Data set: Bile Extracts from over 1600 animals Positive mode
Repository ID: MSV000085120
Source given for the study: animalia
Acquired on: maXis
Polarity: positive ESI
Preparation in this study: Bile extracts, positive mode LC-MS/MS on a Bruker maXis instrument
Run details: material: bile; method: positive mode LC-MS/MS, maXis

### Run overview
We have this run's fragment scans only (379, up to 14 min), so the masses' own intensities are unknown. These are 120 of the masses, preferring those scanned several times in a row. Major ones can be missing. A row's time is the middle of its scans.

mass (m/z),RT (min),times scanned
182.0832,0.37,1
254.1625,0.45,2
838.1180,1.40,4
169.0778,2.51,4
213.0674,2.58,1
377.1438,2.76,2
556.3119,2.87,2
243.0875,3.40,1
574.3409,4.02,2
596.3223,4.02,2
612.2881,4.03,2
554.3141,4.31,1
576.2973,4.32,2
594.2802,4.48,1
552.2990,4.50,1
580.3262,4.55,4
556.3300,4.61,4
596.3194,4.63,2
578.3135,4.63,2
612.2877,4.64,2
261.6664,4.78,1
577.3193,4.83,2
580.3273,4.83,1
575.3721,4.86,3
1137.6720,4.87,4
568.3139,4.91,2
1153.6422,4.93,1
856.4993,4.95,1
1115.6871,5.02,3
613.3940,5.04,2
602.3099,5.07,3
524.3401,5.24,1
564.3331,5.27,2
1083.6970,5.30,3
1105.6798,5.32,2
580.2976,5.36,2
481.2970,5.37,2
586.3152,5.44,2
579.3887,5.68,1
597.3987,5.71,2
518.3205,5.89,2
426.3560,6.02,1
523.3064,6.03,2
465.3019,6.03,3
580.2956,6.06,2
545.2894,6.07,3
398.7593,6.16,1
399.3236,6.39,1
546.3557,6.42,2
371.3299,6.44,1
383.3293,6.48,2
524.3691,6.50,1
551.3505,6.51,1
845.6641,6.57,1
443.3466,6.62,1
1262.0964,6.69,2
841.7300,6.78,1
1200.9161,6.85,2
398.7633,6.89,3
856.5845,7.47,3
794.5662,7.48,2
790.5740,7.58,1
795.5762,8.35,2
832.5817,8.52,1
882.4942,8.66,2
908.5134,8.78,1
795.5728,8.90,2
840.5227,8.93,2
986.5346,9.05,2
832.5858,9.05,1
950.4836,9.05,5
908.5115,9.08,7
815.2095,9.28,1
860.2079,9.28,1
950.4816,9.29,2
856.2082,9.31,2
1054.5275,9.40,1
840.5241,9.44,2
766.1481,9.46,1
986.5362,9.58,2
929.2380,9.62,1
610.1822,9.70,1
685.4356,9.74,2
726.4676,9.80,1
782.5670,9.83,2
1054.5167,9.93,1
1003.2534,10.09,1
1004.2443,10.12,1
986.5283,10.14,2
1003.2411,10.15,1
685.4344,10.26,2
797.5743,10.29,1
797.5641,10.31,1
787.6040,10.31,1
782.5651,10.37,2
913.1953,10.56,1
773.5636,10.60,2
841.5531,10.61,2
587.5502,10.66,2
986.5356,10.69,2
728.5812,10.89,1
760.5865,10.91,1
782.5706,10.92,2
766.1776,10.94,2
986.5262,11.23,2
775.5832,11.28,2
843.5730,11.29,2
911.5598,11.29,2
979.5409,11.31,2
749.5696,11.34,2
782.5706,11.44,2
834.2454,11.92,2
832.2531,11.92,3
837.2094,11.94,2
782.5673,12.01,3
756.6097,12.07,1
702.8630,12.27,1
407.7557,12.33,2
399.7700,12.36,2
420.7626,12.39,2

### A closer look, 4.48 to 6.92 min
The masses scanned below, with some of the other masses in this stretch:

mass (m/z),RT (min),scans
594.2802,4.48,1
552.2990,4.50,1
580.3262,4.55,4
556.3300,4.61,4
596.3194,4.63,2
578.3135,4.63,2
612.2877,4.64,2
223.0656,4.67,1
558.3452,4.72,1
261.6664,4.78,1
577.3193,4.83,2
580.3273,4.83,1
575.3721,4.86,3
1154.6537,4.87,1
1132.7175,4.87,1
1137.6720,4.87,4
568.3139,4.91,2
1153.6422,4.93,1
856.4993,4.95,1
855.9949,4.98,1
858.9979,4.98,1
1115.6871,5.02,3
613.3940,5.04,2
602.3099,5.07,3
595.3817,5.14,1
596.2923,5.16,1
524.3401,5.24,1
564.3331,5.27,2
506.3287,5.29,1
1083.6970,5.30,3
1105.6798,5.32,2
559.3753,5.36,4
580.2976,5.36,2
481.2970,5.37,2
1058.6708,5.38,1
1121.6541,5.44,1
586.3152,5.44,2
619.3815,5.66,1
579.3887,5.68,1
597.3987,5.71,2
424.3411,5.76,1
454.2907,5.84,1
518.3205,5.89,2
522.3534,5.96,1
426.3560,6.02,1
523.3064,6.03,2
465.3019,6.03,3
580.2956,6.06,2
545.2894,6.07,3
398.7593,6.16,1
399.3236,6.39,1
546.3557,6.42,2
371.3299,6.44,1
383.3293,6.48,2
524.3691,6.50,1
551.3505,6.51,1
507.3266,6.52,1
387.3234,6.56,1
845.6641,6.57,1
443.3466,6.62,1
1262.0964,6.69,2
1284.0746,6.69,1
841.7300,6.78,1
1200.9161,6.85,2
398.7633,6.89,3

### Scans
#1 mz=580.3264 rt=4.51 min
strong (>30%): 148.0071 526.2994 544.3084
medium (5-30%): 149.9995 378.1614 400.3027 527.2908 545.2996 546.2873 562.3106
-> Likely formula C29H51NO7S ([M+Na]+, ion C29H51NNaO7S+). (p = 0.91).
Assigned peaks: 148.0071 C4H6NO3S+

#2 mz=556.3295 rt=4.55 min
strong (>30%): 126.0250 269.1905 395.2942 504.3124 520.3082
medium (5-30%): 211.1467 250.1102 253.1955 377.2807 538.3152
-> Likely formula C29H49NO7S ([M+H]+, ion C29H50NO7S+). This scan alone may not settle the call. (p = 0.80).
Assigned peaks: 211.1467 C16H19+ | 250.1102 C10H20NO4S+ | 377.2807 C27H37O+ | 520.3082 C29H46NO5S+ | 538.3152 C29H48NO6S+

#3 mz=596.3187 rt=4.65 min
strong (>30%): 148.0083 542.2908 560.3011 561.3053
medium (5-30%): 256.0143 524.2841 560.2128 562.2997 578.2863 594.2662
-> Tentative composition C29H51NNaO8S+. (p = 0.54) Class: Steroids and steroid derivatives.

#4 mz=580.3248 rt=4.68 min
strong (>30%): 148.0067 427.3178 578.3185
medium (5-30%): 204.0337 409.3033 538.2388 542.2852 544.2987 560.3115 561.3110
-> Composition C29H51NNaO7S+; not identified further. (p = 0.90).
Assigned peaks: 148.0067 C4H6NO3S+ | 204.0337 C7H10NO4S+
Possible structures for C29H51NO7S [M+Na]+ (probability): CC(CCCC(C)C1CCC2C3C(O)CC4CC(O)CCC4(C)C3CC(O)C12C)C(=O)NCCS(=O)(=O)O 0.14 | CC(CCC(O)C(C)C(=O)NCCS(=O)(=O)O)C1CCC2C3C(O)CC4CC(O)CCC4(C)C3CCC12C (in silico) 0.05 | something else 0.81

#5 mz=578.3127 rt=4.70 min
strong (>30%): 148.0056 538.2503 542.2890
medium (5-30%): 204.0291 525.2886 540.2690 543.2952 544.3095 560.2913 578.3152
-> Comes out with scan 2, and together they fit one molecule, C29H49NO7S, as [M+H]+ there and [M+Na]+ here. So this ion is probably C29H49NNaO7S+.
Assigned peaks: 148.0056 C4H6NO3S+ | 578.3152 C29H49NNaO7S+ precursor

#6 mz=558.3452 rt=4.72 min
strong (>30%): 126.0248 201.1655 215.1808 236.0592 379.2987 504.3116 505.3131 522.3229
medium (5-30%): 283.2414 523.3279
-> Likely formula C29H51NO7S ([M+H]+, ion C29H52NO7S+). (p = 0.99).
Assigned peaks: 201.1655 C12H25S+ | 236.0592 C8H14NO5S+ | 283.2414 C21H31+ | 504.3116 C29H46NO4S+ | 522.3229 C29H48NO5S+
Possible structures for C29H51NO7S [M+H]+ (probability): CC(CCC(O)C(C)C(=O)NCCS(=O)(=O)O)C1CCC2C3C(O)CC4CC(O)CCC4(C)C3CCC12C (in silico) 0.17 | something else 0.83

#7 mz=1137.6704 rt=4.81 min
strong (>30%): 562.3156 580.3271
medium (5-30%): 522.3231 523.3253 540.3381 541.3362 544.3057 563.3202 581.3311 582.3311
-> Tentative composition C58H102N2NaO14S2+. Some main peaks are unassigned, so the spectrum may be mixed.

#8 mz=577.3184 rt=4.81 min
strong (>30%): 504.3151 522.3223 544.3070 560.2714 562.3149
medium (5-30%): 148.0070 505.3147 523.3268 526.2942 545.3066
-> Tentative composition C30H50NaO7S+. This ion alone may not settle the call. Some main peaks are unassigned, so the spectrum may be mixed.

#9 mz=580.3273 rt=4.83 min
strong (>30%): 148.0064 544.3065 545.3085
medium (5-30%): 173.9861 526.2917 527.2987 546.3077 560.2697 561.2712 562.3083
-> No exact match. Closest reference: (((3a,7a,14a)-3,7,14-trihydroxy-24-oxocholan-24-yl)amino)ethanesulfonic acid, CC(CCC(=O)NCCS(=O)(=O)O)C1CCC2(O)C3C(O)CC4CC(O)CCC4(C)C3CCC12C ([M+Na]+ 538.2809), shifted by +42.0470 (+C3H6). So [M+Na]+ of C29H51NO7S. The scaffold is a hypothesis.
Assigned peaks: 148.0064 C4H6NO3S+

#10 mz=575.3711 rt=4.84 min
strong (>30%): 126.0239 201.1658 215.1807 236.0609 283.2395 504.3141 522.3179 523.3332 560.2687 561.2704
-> Comes out with scan 9, and the two masses fit one molecule, C29H51NO7S, as [M+Na]+ there and [M+NH4]+ here. So this ion is probably C29H55N2O7S+.
Assigned peaks: 201.1658 C12H25S+ | 504.3141 C29H46NO4S+
Possible structures for C29H51NO7S [M+NH4]+ (probability): CC(CCC(O)C(C)C(=O)NCCS(=O)(=O)O)C1CCC2C3C(O)CC4CC(O)CCC4(C)C3CCC12C (in silico) 0.17 | something else 0.83

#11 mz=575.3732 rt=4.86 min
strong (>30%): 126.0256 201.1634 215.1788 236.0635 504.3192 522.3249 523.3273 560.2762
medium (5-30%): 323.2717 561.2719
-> Elutes with scan 9, and the two masses fit one molecule, C29H51NO7S, as [M+Na]+ there and [M+NH4]+ here. So this ion is probably C29H55N2O7S+.
Assigned peaks: 201.1634 C15H21+ | 215.1788 C16H23+ | 323.2717 C19H35N2O2+ | 522.3249 C29H48NO5S+
Possible structures for C29H51NO7S [M+NH4]+ (probability): CC(CCC(O)C(C)C(=O)NCCS(=O)(=O)O)C1CCC2C3C(O)CC4CC(O)CCC4(C)C3CCC12C (in silico) 0.17 | something else 0.83

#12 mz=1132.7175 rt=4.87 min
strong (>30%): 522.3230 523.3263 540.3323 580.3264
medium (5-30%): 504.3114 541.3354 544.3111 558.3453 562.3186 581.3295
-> Elutes with scan 9, and the two masses fit one molecule, C29H51NO7S, as [M+Na]+ there and [2M+NH4]+ here. That would make the ion C58H106N3O14S2+.

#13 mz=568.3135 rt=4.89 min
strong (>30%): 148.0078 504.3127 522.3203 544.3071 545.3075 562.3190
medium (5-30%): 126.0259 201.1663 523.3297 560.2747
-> Tentative composition C30H47O10+. What was isolated is the M+1 isotope of that ion.

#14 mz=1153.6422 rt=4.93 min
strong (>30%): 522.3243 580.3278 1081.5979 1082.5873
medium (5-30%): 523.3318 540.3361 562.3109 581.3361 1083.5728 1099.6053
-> Tentative composition C58H102KN2O14S2+. This ion alone may not settle the call. Some main peaks are unassigned, so the spectrum may be mixed.

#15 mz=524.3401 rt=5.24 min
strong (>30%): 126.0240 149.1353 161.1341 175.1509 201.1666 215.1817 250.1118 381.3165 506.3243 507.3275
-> [M+H-H2O]+ of C29H51NO6S; a weak lead is 3alpha,7alpha-dihydroxy-5beta-cholestan-26-oyl taurine, CC(CCCC(C)C1CCC2C3C(O)CC4CC(O)CCC4(C)C3CCC12C)C(=O)NCCS(=O)(=O)O or something close to it. (p = 0.51).
Assigned peaks: 161.1341 C9H21S+ | 175.1509 C10H23S+ | 201.1666 C12H25S+ | 215.1817 C13H27S+ | 250.1118 C10H20NO4S+ | 506.3243 C29H48NO4S+
Possible structures for C29H51NO6S [M+H-H2O]+ (probability): 3alpha,7alpha-dihydroxy-5beta-cholestan-26-oyl taurine, CC(CCCC(C)C1CCC2C3C(O)CC4CC(O)CCC4(C)C3CCC12C)C(=O)NCCS(=O)(=O)O 0.41 | something else 0.59

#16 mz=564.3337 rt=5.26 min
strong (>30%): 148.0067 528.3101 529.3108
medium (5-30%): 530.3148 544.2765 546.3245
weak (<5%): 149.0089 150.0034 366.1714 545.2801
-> Likely formula C29H51NO6S ([M+Na]+, ion C29H51NNaO6S+). (p = 0.97). Class: Steroids and steroid derivatives.
Assigned peaks: 148.0067 C4H6NO3S+ | 150.0034 C3H4NO6+ | 546.3245 C29H49NNaO5S+

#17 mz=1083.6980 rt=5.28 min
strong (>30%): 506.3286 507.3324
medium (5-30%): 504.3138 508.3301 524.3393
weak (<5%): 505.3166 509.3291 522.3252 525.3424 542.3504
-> Appears at about the same time as scan 15, and the two masses fit one molecule, C29H51NO6S, as [M+H-H2O]+ there and [2M+H]+ here. The ion is then C58H103N2O12S2+.

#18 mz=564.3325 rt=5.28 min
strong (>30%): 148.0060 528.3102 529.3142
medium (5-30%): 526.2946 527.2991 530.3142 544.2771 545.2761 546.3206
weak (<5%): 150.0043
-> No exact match. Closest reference: Taurodeoxycholic acid, CC(CCC(=O)NCCS(=O)(=O)O)C1CCC2C3CCC4CC(O)CCC4(C)C3CC(O)C12C ([M+Na]+ 522.2860), shifted by +42.0470 (+C3H6). That gives C29H51NO6S ([M+Na]+). Treat the relationship as a lead only.
Assigned peaks: 148.0060 C4H6NO3S+ | 150.0043 C3H4NO6+ | 546.3206 C29H49NNaO5S+

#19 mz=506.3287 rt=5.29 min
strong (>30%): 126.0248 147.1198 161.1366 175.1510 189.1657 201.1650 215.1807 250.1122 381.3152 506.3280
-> Elutes with scan 15, and the two masses fit one molecule, C29H51NO6S, as [M+H-H2O]+ there and [M+H-2H2O]+ here. That would make the ion C29H48NO4S+.
Assigned peaks: 147.1198 C8H19S+ | 161.1366 C9H21S+ | 175.1510 C10H23S+ | 189.1657 C11H25S+ | 250.1122 C10H20NO4S+ | 506.3280 C29H48NO4S+ precursor

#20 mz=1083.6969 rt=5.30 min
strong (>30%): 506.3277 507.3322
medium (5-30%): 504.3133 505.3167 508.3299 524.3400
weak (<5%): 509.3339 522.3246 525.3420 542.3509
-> Appears at about the same time as scan 15, and together they fit one molecule, C29H51NO6S, as [M+H-H2O]+ there and [2M+H]+ here. So this ion is probably C58H103N2O12S2+.

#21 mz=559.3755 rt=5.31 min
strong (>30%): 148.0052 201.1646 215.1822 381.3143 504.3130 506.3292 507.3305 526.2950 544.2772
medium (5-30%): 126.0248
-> Likely formula C29H51NO6S ([M+NH4]+, ion C29H55N2O6S+). (p = 0.90). Class: Steroids and steroid derivatives.
Assigned peaks: 148.0052 C4H6NO3S+ | 201.1646 C15H21+ | 215.1822 C13H27S+ | 506.3292 C29H48NO4S+
Possible structures for C29H51NO6S [M+NH4]+ (probability): 3alpha,7alpha-dihydroxy-5beta-cholestan-26-oyl taurine, CC(CCCC(C)C1CCC2C3C(O)CC4CC(O)CCC4(C)C3CCC12C)C(=O)NCCS(=O)(=O)O 0.45 | something else 0.55

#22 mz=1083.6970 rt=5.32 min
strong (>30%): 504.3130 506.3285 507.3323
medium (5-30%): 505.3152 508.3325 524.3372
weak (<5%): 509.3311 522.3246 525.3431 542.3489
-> Comes out with scan 15, and together they fit one molecule, C29H51NO6S, as [M+H-H2O]+ there and [2M+H]+ here. So this ion is probably C58H103N2O12S2+.

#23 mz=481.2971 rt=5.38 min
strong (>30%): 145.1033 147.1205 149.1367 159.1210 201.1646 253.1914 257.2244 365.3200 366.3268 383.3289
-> Level 3: related to the [M+H-2H2O]+ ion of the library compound, CC(CCCC(C)(O)COS(=O)(=O)O)C1CCC2C3C(O)CC4CC(O)CCC4(C)C3CC(O)C12C, with -O (-15.9949 Da). That gives C27H45O5S+. The scaffold is a hypothesis.
Assigned peaks: 145.1033 C8H17S+ | 147.1205 C8H19S+ | 159.1210 C9H19S+ | 201.1646 C15H21+ | 257.2244 C19H29+ | 365.3200 C24H45S+ | 383.3289 C27H43O+

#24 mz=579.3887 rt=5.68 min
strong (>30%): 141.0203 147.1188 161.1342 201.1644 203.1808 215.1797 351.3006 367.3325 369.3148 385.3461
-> Composition C33H55O8+; not identified further. This scan alone may not settle the call. (p = 0.97).
Assigned peaks: 201.1644 C15H21+ | 203.1808 C15H23+ | 215.1797 C16H23+ | 351.3006 C26H39+ | 367.3325 C27H43+ | 369.3148 C26H41O+ | 385.3461 C27H45O+

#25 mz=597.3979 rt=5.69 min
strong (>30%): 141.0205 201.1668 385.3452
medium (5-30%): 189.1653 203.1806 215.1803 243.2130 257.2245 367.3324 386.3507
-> Tentative composition C33H57O9+. This ion alone may not settle the call. (p = 0.88).
Assigned peaks: 189.1653 C14H21+ | 203.1806 C15H23+ | 215.1803 C16H23+ | 257.2245 C19H29+ | 367.3324 C27H43+ | 385.3452 C27H45O+

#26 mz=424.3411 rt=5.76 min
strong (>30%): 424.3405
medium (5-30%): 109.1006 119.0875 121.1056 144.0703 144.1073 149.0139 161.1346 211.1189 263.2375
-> Tentative composition C25H46NO4+.

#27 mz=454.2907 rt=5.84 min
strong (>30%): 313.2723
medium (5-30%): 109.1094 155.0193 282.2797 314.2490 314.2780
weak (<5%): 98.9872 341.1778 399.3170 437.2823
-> Level 3: LPE 16:0 | C21H44NO7P | [M+H]+.
Assigned peaks: 282.2797 C18H36NO+ | 313.2723 C19H37O3+

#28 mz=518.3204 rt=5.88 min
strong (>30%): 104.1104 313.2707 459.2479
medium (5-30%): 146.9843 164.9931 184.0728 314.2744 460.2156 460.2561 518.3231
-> [M+Na]+ of LPC 16:0, C24H50NO7P. (p = 0.93).
Assigned peaks: 146.9843 C4H4O4P+ | 313.2707 C19H37O3+ | 459.2479 C21H41NaO7P+ | 518.3231 C24H50NNaO7P+ precursor

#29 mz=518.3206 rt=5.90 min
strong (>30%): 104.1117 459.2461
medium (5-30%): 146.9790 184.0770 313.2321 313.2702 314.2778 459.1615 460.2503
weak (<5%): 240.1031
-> [M+Na]+ of LPC 16:0, C24H50NO7P. (p = 0.93).
Assigned peaks: 184.0770 C12H10NO+ | 313.2321 C16H34NaO4+ | 313.2702 C19H37O3+ | 459.2461 C21H41NaO7P+

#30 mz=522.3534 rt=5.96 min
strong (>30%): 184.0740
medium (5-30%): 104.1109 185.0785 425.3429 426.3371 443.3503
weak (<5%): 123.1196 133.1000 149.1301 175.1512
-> Composition C26H53NO7P+; not identified further. (p = 0.98).
Assigned peaks: 426.3371 C21H49NO5P+

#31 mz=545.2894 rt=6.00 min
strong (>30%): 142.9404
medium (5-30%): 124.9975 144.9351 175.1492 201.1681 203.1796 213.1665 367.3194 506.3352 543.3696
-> Unknown.

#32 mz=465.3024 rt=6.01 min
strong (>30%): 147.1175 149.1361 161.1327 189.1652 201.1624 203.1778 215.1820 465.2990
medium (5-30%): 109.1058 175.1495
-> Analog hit: 5beta-Cholestane-3alpha,7alpha,26-triol | CC(CO)CCCC(C)C1CCC2C3C(O)CC4CC(O)CCC4(C)C3CCC12C | [M+H-2H2O]+ | delta +79.9568 | +O3S. Ion formula C27H45O4S+. Most simply sulfate added, position undetermined. Treat the relationship as a lead only.
Assigned peaks: 147.1175 C11H15+ | 161.1327 C12H17+ | 175.1495 C13H19+ | 201.1624 C15H21+ | 203.1778 C15H23+ | 215.1820 C13H27S+ | 465.2990 C27H45O4S+ precursor

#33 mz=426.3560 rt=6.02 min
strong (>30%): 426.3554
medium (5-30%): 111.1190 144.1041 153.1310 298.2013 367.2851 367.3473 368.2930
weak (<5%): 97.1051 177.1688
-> Composition C25H48NO4+; not identified further. This scan alone may not settle the call.

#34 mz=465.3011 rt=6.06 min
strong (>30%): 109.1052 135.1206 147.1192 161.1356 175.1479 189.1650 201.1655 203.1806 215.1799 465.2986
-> Likely formula C27H48O6S ([M+H-2H2O]+, ion C27H45O4S+). (p = 0.88). Class: Steroids and steroid derivatives.
Assigned peaks: 147.1192 C8H19S+ | 161.1356 C9H21S+ | 175.1479 C13H19+ | 201.1655 C12H25S+ | 215.1799 C16H23+ | 465.2986 C27H45O4S+ precursor
Possible structures (probability): CC(CCCC(C)C1CCC2C3C(O)CC4CC(O)CCC4(C)C3CCC12C)COS(=O)(=O)O as [M+H-2H2O]+ (in silico) 0.10 | CC(C)=CCCC(C)C1CCC2C3CC=C4CC(OS(=O)(=O)O)CCC4(C)C3CCC12C as [M+H]+ 0.07 | CC(C)C(CCC(C)C1CCC2C3C(O)CC4CC(O)CCC4(C)C3CCC12C)OS(=O)(=O)O as [M+H-2H2O]+ 0.05 | something else 0.78

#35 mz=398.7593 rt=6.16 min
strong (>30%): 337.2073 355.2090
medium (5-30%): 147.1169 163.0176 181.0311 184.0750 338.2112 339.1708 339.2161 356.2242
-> Fragments with one fitting formula: 147.1169 C11H15+.

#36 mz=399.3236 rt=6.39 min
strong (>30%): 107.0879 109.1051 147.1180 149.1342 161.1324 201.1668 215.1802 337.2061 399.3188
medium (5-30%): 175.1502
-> Tentative composition C27H43O2+. Some main peaks are unassigned, so the spectrum may be mixed.

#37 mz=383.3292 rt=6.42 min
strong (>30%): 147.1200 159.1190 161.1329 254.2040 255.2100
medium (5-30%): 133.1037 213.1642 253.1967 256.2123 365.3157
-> Composition C27H43O+; not identified further. (p = 1.00).
Assigned peaks: 161.1329 C12H17+ | 213.1642 C16H21+ | 253.1967 C19H25+ | 255.2100 C19H27+

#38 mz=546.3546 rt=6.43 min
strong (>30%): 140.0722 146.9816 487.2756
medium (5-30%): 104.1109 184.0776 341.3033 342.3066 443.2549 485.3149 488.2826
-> Likely the lipid LPC 18:0 (C26H54NO7P, [M+Na]+). (p = 0.89).
Assigned peaks: 146.9816 C2H5NaO4P+ | 341.3033 C21H41O3+ | 443.2549 C21H41NaO6P+ | 487.2756 C23H45NaO7P+

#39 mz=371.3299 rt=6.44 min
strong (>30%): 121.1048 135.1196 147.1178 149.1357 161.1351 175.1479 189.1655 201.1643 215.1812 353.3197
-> Composition C26H43O+; not identified further. Some main peaks are unassigned, so the spectrum may be mixed.

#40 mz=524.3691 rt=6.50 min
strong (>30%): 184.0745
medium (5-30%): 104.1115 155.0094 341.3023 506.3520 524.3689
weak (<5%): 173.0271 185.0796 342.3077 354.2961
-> C26H54NO7P, [M+H]+: LPC 18:0 or an isomer (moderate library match).
Assigned peaks: 341.3023 C21H41O3+ | 524.3689 C26H55NO7P+ precursor

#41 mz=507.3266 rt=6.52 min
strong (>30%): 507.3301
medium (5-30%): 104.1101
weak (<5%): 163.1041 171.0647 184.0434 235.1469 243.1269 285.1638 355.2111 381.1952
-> Composition C27H48NaO7+; not identified further. This ion alone may not settle the call.

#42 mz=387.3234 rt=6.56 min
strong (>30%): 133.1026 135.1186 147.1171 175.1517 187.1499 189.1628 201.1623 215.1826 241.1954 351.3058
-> Tentative composition C26H43O2+. This scan alone may not settle the call.

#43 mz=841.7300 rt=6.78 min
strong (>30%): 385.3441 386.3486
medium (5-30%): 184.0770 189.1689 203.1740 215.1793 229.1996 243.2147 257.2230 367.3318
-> Composition C54H97O6+; not identified further. (p = 0.92).
Assigned peaks: 215.1793 C16H23+ | 367.3318 C27H43+ | 385.3441 C27H45O+

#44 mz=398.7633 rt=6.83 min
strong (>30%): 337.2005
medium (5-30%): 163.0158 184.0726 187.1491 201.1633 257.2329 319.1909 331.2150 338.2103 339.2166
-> Not annotated.

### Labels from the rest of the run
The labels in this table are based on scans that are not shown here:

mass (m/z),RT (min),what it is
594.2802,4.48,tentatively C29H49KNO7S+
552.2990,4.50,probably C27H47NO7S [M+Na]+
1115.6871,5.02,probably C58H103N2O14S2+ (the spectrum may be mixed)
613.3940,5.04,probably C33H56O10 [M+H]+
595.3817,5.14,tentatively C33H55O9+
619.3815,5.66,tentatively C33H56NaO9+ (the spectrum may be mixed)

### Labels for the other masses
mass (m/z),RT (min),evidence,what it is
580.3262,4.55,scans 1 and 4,probably C29H51NO7S [M+Na]+
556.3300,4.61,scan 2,probably C29H49NO7S [M+H]+
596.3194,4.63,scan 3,tentatively C29H51NNaO8S+
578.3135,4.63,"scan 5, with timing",probably [M+Na]+ of the molecule that gives 556.3300 (C29H49NO7S)
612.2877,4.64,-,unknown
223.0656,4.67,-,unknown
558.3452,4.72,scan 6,probably C29H51NO7S [M+H]+
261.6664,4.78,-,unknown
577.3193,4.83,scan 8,tentatively C30H50NaO7S+ (the spectrum may be mixed)
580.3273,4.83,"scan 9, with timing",probably [M+Na]+ of the molecule that gives 575.3721 (C29H51NO7S)
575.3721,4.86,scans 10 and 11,probably C29H51NO7S [M+NH4]+
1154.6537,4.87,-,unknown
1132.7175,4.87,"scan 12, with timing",probably [2M+NH4]+ of the molecule that gives 575.3721 (C29H51NO7S)
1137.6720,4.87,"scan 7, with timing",probably [2M+Na]+ of the molecule that gives 575.3721 (C29H51NO7S)
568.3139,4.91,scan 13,perhaps an isotope peak of C30H47O10+
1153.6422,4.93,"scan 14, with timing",probably [2M+K]+ of the molecule that gives 575.3721 (C29H51NO7S)
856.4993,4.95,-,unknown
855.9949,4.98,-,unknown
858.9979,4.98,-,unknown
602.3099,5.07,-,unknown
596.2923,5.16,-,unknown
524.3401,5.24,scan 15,"tentatively 3alpha,7alpha-dihydroxy-5beta-cholestan-26-oyl taurine or an isomer, C29H51NO6S [M+H-H2O]+"
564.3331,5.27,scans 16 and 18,probably C29H51NO6S [M+Na]+
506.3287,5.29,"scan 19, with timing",probably [M+H-2H2O]+ of the molecule that gives 524.3401 (C29H51NO6S)
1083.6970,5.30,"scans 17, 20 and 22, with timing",probably [2M+H]+ of the molecule that gives 524.3401 (C29H51NO6S)
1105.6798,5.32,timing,probably [2M+Na]+ of the molecule that gives 524.3401 (C29H51NO6S)
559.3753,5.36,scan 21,probably C29H51NO6S [M+NH4]+
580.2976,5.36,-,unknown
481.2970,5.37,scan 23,C27H45O5S+
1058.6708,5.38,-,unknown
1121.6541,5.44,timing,probably [2M+K]+ of the molecule that gives 559.3753 (C29H51NO6S)
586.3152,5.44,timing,probably [M+2Na-H]+ of the molecule that gives 559.3753 (C29H51NO6S)
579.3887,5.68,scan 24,probably C33H55O8+
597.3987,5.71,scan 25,tentatively C33H57O9+
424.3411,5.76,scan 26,tentatively C25H46NO4+
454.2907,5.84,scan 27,"LPE 16:0, C21H44NO7P [M+H]+"
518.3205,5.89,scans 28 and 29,"LPC 16:0, C24H50NO7P [M+Na]+"
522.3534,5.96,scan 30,C26H53NO7P+
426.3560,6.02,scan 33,probably C25H48NO4+
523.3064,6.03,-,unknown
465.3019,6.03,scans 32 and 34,probably C27H48O6S [M+H-2H2O]+
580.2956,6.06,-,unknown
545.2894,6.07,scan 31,unknown
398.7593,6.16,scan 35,unknown
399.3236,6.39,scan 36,tentatively C27H43O2+ (the spectrum may be mixed)
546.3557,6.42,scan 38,"likely LPC 18:0, C26H54NO7P [M+Na]+"
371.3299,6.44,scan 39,probably C26H43O+ (the spectrum may be mixed)
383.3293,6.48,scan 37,C27H43O+
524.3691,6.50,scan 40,"tentatively LPC 18:0 or an isomer, C26H54NO7P [M+H]+"
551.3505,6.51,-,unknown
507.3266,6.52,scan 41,probably C27H48NaO7+
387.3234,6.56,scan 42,tentatively C26H43O2+
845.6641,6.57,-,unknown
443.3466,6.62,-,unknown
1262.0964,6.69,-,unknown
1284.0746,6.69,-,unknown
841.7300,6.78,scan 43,C54H97O6+
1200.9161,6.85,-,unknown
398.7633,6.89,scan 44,unknown

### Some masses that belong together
- At 4.61 min, 2 masses probably come from one molecule, C29H49NO7S: 556.3300 [M+H]+ and 578.3135 [M+Na]+.
- At 4.86 min, 5 masses probably come from one molecule, C29H51NO7S: 575.3721 [M+NH4]+, 580.3273 [M+Na]+, 1137.6720 [2M+Na]+, 1132.7175 [2M+NH4]+ and 1153.6422 [2M+K]+.
- At 5.24 min, 4 masses probably come from one molecule, tentatively 3alpha,7alpha-dihydroxy-5beta-cholestan-26-oyl taurine or an isomer (C29H51NO6S): 524.3401 [M+H-H2O]+, 506.3287 [M+H-2H2O]+, 1083.6970 [2M+H]+ and 1105.6798 [2M+Na]+.
- At 5.36 min, 3 masses probably come from one molecule, C29H51NO6S: 559.3753 [M+NH4]+, 586.3152 [M+2Na-H]+ and 1121.6541 [2M+K]+.